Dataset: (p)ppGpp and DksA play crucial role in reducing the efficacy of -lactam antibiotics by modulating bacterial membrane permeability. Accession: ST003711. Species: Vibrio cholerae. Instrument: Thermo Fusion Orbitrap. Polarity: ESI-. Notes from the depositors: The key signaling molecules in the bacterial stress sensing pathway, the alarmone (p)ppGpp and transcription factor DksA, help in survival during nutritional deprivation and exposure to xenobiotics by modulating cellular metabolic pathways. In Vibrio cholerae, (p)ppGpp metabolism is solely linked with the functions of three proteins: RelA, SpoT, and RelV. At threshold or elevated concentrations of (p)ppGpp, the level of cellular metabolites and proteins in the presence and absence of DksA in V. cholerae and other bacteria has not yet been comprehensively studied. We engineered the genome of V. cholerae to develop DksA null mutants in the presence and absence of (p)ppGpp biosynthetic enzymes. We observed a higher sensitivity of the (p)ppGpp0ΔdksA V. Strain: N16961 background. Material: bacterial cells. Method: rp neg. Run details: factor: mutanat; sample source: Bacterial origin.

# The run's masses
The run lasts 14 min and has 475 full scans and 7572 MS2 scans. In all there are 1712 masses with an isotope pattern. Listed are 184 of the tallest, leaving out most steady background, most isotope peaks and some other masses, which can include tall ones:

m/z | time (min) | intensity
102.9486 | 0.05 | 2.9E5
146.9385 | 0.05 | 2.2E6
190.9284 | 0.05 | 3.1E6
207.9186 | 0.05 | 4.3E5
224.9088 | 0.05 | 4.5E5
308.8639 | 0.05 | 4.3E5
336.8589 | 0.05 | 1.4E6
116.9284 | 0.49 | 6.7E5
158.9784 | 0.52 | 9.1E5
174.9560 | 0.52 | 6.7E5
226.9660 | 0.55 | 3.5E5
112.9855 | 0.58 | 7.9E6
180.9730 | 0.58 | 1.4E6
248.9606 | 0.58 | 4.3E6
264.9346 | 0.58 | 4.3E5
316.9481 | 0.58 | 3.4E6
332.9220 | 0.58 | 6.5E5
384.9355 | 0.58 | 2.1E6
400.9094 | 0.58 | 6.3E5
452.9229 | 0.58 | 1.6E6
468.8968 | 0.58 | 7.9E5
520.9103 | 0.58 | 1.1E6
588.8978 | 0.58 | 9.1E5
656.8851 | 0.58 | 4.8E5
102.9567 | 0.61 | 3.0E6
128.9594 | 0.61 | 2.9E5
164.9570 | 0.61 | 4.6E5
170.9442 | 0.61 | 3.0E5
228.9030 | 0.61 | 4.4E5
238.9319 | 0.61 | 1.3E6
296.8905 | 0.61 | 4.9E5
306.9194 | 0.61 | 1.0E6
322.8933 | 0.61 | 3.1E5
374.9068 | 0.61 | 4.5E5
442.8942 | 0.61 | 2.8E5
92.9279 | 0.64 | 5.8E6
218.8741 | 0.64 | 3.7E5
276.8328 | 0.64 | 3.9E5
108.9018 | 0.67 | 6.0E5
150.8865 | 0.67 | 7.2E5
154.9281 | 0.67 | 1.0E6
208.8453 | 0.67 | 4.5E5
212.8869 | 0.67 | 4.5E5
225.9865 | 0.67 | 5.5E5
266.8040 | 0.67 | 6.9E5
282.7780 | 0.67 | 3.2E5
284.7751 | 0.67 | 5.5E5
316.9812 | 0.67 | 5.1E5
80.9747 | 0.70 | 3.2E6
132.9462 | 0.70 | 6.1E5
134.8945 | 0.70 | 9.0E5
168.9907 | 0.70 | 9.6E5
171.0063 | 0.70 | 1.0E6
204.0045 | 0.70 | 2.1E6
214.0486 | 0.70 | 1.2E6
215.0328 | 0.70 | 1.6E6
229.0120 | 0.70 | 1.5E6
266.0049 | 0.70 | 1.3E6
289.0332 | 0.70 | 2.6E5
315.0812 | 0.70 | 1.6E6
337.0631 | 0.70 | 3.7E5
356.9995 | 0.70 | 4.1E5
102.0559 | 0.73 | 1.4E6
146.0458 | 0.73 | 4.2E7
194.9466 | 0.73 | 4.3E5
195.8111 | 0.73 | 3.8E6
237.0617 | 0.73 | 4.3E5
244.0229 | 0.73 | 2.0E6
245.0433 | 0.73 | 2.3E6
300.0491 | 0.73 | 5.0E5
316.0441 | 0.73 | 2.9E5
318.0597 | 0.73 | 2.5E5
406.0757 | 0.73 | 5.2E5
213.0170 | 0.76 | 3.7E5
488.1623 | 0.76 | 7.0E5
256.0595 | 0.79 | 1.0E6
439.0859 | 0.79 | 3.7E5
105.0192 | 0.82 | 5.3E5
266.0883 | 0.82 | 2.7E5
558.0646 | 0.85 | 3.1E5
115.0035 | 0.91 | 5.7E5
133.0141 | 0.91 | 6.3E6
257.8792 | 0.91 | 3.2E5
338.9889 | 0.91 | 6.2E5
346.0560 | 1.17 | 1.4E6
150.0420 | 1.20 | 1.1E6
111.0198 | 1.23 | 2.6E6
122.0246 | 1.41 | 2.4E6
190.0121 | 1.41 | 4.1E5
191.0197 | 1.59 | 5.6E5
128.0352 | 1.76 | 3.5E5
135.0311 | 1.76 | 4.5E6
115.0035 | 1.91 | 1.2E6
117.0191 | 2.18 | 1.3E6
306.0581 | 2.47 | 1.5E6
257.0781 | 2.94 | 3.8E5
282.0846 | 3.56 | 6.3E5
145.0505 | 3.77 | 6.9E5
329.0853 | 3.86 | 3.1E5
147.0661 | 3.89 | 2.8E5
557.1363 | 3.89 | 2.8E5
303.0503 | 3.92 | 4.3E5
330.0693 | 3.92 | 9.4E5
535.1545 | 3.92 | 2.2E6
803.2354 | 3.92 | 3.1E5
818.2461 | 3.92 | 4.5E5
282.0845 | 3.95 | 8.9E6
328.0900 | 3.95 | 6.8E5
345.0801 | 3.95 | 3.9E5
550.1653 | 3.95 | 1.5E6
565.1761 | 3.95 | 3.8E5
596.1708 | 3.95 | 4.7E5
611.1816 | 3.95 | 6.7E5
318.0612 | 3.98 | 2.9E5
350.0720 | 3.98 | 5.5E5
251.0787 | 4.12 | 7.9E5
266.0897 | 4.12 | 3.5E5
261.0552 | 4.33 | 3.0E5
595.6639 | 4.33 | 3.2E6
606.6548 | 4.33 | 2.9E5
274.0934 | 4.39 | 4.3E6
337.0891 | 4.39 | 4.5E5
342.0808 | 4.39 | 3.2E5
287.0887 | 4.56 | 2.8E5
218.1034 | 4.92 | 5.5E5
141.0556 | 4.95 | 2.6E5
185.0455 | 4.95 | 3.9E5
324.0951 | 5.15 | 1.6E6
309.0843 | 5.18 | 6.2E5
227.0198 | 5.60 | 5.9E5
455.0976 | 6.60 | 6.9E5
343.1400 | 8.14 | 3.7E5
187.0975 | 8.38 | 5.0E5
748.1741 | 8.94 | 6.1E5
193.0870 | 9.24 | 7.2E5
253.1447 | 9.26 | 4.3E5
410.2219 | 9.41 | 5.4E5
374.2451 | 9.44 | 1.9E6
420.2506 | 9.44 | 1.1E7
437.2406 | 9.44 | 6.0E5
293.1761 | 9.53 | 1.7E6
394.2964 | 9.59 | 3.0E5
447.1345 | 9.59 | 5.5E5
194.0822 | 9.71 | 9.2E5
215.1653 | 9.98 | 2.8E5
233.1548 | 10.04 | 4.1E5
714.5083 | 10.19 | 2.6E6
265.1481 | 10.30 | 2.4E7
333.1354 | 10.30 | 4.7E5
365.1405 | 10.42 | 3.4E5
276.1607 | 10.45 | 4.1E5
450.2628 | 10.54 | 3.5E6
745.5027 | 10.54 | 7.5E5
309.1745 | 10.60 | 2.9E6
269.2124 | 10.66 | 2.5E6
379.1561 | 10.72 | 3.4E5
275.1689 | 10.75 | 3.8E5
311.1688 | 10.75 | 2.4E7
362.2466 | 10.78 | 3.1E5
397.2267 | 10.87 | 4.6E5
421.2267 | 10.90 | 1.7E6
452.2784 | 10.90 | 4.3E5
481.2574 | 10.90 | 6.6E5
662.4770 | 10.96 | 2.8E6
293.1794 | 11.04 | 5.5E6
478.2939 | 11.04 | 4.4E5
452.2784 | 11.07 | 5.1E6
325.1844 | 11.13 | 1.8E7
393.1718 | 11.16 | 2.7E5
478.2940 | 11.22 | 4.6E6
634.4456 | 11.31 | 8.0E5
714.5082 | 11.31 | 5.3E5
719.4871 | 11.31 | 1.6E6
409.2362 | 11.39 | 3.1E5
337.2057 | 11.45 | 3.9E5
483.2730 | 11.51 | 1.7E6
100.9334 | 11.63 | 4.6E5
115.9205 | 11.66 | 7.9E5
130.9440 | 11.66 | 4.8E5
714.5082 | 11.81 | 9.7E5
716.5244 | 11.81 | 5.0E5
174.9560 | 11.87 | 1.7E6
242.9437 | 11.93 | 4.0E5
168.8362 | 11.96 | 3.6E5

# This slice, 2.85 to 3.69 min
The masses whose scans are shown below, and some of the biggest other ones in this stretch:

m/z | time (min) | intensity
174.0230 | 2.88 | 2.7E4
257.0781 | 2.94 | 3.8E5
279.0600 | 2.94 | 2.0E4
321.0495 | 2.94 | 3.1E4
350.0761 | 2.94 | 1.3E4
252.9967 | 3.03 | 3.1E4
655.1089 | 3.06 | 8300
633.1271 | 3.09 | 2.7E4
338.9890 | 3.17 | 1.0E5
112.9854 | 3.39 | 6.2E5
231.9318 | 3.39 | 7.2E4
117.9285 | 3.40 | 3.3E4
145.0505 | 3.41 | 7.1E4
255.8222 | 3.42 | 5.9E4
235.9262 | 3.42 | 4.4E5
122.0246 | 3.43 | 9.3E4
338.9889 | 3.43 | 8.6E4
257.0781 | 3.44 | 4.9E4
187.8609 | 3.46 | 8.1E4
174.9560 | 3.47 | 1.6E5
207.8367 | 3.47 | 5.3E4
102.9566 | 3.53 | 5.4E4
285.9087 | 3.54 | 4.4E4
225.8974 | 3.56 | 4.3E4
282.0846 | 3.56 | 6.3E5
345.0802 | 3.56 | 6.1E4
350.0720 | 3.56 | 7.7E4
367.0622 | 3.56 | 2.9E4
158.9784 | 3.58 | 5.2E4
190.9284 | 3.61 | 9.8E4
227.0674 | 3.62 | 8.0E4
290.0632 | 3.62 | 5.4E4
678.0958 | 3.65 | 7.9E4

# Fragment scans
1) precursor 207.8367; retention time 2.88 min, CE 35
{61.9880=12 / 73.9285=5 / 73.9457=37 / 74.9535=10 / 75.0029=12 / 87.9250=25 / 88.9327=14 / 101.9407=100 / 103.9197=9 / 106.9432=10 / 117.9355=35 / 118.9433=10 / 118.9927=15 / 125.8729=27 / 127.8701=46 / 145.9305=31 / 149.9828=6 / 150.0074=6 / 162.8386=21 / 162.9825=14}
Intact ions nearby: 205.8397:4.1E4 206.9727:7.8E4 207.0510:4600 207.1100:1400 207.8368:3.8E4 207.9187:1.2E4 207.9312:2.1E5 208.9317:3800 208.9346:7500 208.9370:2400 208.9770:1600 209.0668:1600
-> Likely inorganic or metal-containing ion. The spectrum may be mixed.

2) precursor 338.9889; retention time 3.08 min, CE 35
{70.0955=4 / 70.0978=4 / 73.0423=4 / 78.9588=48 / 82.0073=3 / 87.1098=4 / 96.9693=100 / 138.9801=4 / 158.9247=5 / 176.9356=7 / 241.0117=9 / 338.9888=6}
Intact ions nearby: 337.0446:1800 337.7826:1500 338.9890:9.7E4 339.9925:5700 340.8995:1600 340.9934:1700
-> Ion C6H13O12P2-, likely [M-H]- of C6H14O12P2; structure open. Class: Organooxygen compounds.
Assigned peaks:
338.9888 C6H13O12P2- (precursor)
241.0117 C6H10O8P- loss of H3PO4
138.9801 C2H4O5P-
96.9693 H2O4P-
78.9588 O3P-

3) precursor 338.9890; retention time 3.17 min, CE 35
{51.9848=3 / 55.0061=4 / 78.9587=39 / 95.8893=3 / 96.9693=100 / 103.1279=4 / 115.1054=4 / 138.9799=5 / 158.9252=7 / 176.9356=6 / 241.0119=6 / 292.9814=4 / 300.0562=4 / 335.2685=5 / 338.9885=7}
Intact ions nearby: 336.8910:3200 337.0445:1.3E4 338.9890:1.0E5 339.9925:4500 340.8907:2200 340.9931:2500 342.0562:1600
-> Ion C6H13O12P2-, likely [M-H]- of C6H14O12P2; structure open. Class: Organooxygen compounds.
Assigned peaks:
338.9885 C6H13O12P2- (precursor)
241.0119 C6H10O8P- loss of H3PO4
138.9799 C2H4O5P-
96.9693 H2O4P-
78.9587 O3P-

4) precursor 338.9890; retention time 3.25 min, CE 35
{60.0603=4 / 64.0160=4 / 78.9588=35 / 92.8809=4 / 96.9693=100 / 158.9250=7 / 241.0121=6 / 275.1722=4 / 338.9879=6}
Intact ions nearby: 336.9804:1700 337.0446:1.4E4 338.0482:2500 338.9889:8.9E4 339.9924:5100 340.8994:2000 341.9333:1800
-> Ion C6H13O12P2-, likely [M-H]- of C6H14O12P2; structure open. Class: Organooxygen compounds.
Assigned peaks:
338.9879 C6H13O12P2- (precursor)
241.0121 C6H10O8P- loss of H3PO4
96.9693 H2O4P-
78.9588 O3P-

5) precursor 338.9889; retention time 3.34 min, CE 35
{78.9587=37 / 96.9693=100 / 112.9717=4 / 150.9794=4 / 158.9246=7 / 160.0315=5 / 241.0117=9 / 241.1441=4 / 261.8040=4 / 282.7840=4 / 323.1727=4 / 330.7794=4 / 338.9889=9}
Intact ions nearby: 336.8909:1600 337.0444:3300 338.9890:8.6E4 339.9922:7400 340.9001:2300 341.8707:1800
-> Ion C6H13O12P2-, likely [M-H]- of C6H14O12P2; structure open.
Assigned peaks:
338.9889 C6H13O12P2- (precursor)
241.0117 C6H10O8P- loss of H3PO4
150.9794 C3H4O5P-
96.9693 H2O4P-
78.9587 O3P-

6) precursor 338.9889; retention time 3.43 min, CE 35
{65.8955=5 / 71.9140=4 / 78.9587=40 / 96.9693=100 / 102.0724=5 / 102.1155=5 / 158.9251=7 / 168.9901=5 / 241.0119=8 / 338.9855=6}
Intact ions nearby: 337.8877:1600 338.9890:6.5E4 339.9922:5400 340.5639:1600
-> Ion C6H13O12P2-, likely [M-H]- of C6H14O12P2; structure open.
Assigned peaks:
338.9855 C6H13O12P2- (precursor)
241.0119 C6H10O8P- loss of H3PO4
168.9901 C3H6O6P-
96.9693 H2O4P-
78.9587 O3P-

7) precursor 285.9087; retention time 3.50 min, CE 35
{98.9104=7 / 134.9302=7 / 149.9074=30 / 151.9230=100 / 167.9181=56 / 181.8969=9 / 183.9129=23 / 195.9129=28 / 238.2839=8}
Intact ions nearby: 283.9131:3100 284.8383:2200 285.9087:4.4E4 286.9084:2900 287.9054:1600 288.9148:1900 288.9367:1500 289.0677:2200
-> Likely inorganic or metal-containing ion.

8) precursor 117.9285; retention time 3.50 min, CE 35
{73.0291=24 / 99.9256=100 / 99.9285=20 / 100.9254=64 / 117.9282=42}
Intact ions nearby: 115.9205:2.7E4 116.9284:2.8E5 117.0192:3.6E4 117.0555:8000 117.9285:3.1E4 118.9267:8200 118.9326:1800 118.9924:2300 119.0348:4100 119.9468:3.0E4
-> Likely inorganic or metal-containing ion.

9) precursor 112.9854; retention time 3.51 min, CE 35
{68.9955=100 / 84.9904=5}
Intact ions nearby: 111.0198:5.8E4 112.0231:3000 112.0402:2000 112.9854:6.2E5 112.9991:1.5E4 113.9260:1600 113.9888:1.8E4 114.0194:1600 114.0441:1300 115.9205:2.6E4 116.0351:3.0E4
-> [M-H]- of C2HF3O2, probably Trifluoroacetic acid, O=C(O)C(F)(F)F. A better scan would help confirm this.
Candidates for C2HF3O2 [M-H]-, with the chance of each:
77% Trifluoroacetic acid, O=C(O)C(F)(F)F
23% other
Assigned peaks:
84.9904 CF3O- loss of CO
68.9955 CF3- loss of CO2

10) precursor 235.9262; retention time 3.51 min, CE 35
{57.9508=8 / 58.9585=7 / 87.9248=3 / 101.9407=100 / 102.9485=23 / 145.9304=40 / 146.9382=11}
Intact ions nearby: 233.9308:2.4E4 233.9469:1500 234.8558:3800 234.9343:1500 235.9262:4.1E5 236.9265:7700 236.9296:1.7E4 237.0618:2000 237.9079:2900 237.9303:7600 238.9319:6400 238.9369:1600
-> Likely inorganic or metal-containing ion.

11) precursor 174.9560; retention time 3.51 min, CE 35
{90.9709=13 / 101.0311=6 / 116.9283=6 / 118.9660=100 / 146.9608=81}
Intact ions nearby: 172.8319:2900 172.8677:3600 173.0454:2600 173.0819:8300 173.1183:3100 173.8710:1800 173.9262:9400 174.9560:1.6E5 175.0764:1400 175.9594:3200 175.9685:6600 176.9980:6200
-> Probably not a sample metabolite as such: calcium adduct ion, CaC3H3O6-.

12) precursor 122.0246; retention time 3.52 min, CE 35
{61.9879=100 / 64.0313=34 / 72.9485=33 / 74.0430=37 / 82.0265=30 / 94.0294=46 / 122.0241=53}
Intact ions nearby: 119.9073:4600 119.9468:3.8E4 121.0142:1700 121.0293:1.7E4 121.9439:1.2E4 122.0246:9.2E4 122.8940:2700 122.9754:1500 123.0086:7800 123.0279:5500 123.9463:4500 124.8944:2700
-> Best ion formula, uncertain: C6H4NO2-. A better scan would help confirm this. Some main peaks are unassigned, so the spectrum may be mixed.

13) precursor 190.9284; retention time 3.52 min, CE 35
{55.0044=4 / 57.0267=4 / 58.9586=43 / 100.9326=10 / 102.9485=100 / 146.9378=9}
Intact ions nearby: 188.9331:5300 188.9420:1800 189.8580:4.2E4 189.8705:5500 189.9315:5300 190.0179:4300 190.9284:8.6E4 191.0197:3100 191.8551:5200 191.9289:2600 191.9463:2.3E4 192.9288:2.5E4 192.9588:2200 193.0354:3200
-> Likely inorganic or metal-containing ion.

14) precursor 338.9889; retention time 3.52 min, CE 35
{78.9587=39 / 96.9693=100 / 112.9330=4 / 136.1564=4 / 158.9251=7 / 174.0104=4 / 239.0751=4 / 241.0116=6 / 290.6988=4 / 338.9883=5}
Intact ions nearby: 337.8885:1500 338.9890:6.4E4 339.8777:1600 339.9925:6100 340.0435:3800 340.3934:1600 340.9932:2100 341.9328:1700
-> Ion C6H13O12P2-, likely [M-H]- of C6H14O12P2; structure open. Class: Organooxygen compounds.
Assigned peaks:
338.9883 C6H13O12P2- (precursor)
241.0116 C6H10O8P- loss of H3PO4
96.9693 H2O4P-
78.9587 O3P-

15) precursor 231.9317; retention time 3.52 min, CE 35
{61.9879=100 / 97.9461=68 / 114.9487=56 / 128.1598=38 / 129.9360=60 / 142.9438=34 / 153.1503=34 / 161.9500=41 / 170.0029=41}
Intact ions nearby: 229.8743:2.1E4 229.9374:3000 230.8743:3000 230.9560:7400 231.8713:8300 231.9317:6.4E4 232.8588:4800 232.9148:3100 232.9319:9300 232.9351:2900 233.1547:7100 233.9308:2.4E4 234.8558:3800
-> Likely inorganic or metal-containing ion.

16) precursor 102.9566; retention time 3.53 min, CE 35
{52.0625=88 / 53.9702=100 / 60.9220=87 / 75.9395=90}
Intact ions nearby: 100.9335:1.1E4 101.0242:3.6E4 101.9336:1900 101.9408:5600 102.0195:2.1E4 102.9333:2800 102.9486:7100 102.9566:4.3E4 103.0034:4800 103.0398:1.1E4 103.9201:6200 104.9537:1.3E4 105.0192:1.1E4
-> Likely inorganic or metal-containing ion.

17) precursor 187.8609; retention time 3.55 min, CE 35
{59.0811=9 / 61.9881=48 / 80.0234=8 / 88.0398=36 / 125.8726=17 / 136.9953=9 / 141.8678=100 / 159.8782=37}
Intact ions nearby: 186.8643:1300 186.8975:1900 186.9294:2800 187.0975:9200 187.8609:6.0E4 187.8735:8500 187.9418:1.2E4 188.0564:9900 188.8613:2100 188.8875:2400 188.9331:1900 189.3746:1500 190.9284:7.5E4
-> Likely inorganic or metal-containing ion.

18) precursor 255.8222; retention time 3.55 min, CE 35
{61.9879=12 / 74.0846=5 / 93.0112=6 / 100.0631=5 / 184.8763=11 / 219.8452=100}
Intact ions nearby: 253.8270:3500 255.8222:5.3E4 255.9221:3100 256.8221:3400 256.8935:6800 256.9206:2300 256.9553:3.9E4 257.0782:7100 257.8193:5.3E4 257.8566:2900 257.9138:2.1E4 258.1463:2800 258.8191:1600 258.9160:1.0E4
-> Likely inorganic or metal-containing ion. A better scan would help confirm this.

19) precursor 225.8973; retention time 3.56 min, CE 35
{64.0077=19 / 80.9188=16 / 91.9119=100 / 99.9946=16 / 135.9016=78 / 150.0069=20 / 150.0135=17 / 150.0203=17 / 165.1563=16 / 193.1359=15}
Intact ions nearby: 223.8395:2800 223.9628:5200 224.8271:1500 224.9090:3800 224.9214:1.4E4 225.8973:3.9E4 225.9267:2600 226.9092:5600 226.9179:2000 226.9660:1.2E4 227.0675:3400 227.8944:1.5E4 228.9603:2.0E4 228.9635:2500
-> Likely inorganic or metal-containing ion. A better scan would help confirm this.

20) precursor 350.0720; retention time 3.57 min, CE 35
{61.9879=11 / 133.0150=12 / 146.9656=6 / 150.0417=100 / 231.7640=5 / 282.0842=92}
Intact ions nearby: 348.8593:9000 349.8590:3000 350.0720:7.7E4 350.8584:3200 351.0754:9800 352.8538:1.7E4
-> The ion is C11H13N5NaO7-. This ion alone may not settle the call.
Assigned peaks:
282.0842 C10H12N5O5- loss of CHNaO2
150.0417 C5H4N5O-

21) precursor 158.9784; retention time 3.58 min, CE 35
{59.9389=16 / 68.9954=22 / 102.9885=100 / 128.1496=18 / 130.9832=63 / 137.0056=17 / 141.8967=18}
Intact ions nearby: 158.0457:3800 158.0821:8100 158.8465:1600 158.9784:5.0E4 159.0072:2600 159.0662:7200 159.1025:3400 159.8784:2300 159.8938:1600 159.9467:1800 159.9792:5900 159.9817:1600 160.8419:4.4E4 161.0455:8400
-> Probably not a sample metabolite as such: magnesium adduct ion, MgC3H3O6-. A better scan would help confirm this.

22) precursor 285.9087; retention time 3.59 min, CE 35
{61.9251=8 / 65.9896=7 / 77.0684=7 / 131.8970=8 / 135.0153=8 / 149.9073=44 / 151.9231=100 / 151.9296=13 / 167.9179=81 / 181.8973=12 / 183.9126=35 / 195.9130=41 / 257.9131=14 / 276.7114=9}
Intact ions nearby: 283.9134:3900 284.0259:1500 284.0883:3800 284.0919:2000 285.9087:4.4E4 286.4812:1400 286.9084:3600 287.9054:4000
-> Likely inorganic or metal-containing ion.

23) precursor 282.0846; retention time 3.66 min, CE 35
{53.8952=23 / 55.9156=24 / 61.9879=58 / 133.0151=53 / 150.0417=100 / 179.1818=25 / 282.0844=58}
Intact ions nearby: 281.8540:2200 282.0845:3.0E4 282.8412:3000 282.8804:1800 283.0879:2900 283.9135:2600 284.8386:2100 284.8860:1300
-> The ion is C10H12N5O5-.
Assigned peaks:
282.0844 C10H12N5O5- (precursor)
150.0417 C5H4N5O-

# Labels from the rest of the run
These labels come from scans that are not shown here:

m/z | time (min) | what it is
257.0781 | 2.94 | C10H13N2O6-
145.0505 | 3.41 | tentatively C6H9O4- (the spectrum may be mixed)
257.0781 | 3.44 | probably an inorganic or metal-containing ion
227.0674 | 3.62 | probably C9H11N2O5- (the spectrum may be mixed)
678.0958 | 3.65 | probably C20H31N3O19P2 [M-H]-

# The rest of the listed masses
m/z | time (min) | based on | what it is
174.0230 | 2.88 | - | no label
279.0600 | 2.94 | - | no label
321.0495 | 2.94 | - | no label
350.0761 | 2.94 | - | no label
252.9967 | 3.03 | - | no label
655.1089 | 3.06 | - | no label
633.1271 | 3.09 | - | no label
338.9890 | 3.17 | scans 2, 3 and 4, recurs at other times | probably C6H14O12P2 [M-H]- (perhaps background, or a peak's tail)
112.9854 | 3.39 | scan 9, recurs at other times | likely Trifluoroacetic acid, C2HF3O2 [M-H]-, usually a lab contaminant (perhaps background, or a peak's tail)
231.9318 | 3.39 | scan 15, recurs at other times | probably an inorganic or metal-containing ion (perhaps background, or a peak's tail)
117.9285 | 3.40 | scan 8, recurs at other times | probably an inorganic or metal-containing ion (perhaps background, or a peak's tail)
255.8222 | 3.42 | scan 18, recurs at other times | probably an inorganic or metal-containing ion (perhaps background, or a peak's tail)
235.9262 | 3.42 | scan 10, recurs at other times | probably an inorganic or metal-containing ion (perhaps background, or a peak's tail)
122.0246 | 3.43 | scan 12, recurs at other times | tentatively C6H4NO2- (the spectrum may be mixed) (perhaps background, or a peak's tail)
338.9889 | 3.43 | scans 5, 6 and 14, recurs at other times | probably C6H14O12P2 [M-H]- (perhaps background, or a peak's tail)
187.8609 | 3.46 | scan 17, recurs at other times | probably an inorganic or metal-containing ion (perhaps background, or a peak's tail)
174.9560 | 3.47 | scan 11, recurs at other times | probably a calcium adduct ion (perhaps background, or a peak's tail)
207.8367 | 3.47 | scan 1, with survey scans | probably an isotope peak of 205.8397
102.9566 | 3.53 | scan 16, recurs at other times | probably an inorganic or metal-containing ion (perhaps background, or a peak's tail)
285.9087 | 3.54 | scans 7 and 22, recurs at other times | probably an inorganic or metal-containing ion (perhaps background, or a peak's tail)
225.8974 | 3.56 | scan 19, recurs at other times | probably an inorganic or metal-containing ion (perhaps background, or a peak's tail)
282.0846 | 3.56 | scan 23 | C10H12N5O5-, which with 345.0802 and 350.0720 fits [M-H]- of C10H13N5O5
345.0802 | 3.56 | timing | probably [M+NO3]- of the molecule that gives 282.0846 (C10H13N5O5)
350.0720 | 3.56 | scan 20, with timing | probably [M-H+HCOONa]- of the molecule that gives 282.0846 (C10H13N5O5)
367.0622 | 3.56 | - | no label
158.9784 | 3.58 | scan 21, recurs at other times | probably a magnesium adduct ion (perhaps background, or a peak's tail)
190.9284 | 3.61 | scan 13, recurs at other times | probably an inorganic or metal-containing ion (perhaps background, or a peak's tail)
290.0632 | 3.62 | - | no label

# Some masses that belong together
- At 3.56 min, 3 masses probably come from one molecule, C10H13N5O5: 282.0846 [M-H]-, 345.0802 [M+NO3]- and 350.0720 [M-H+HCOONa]-.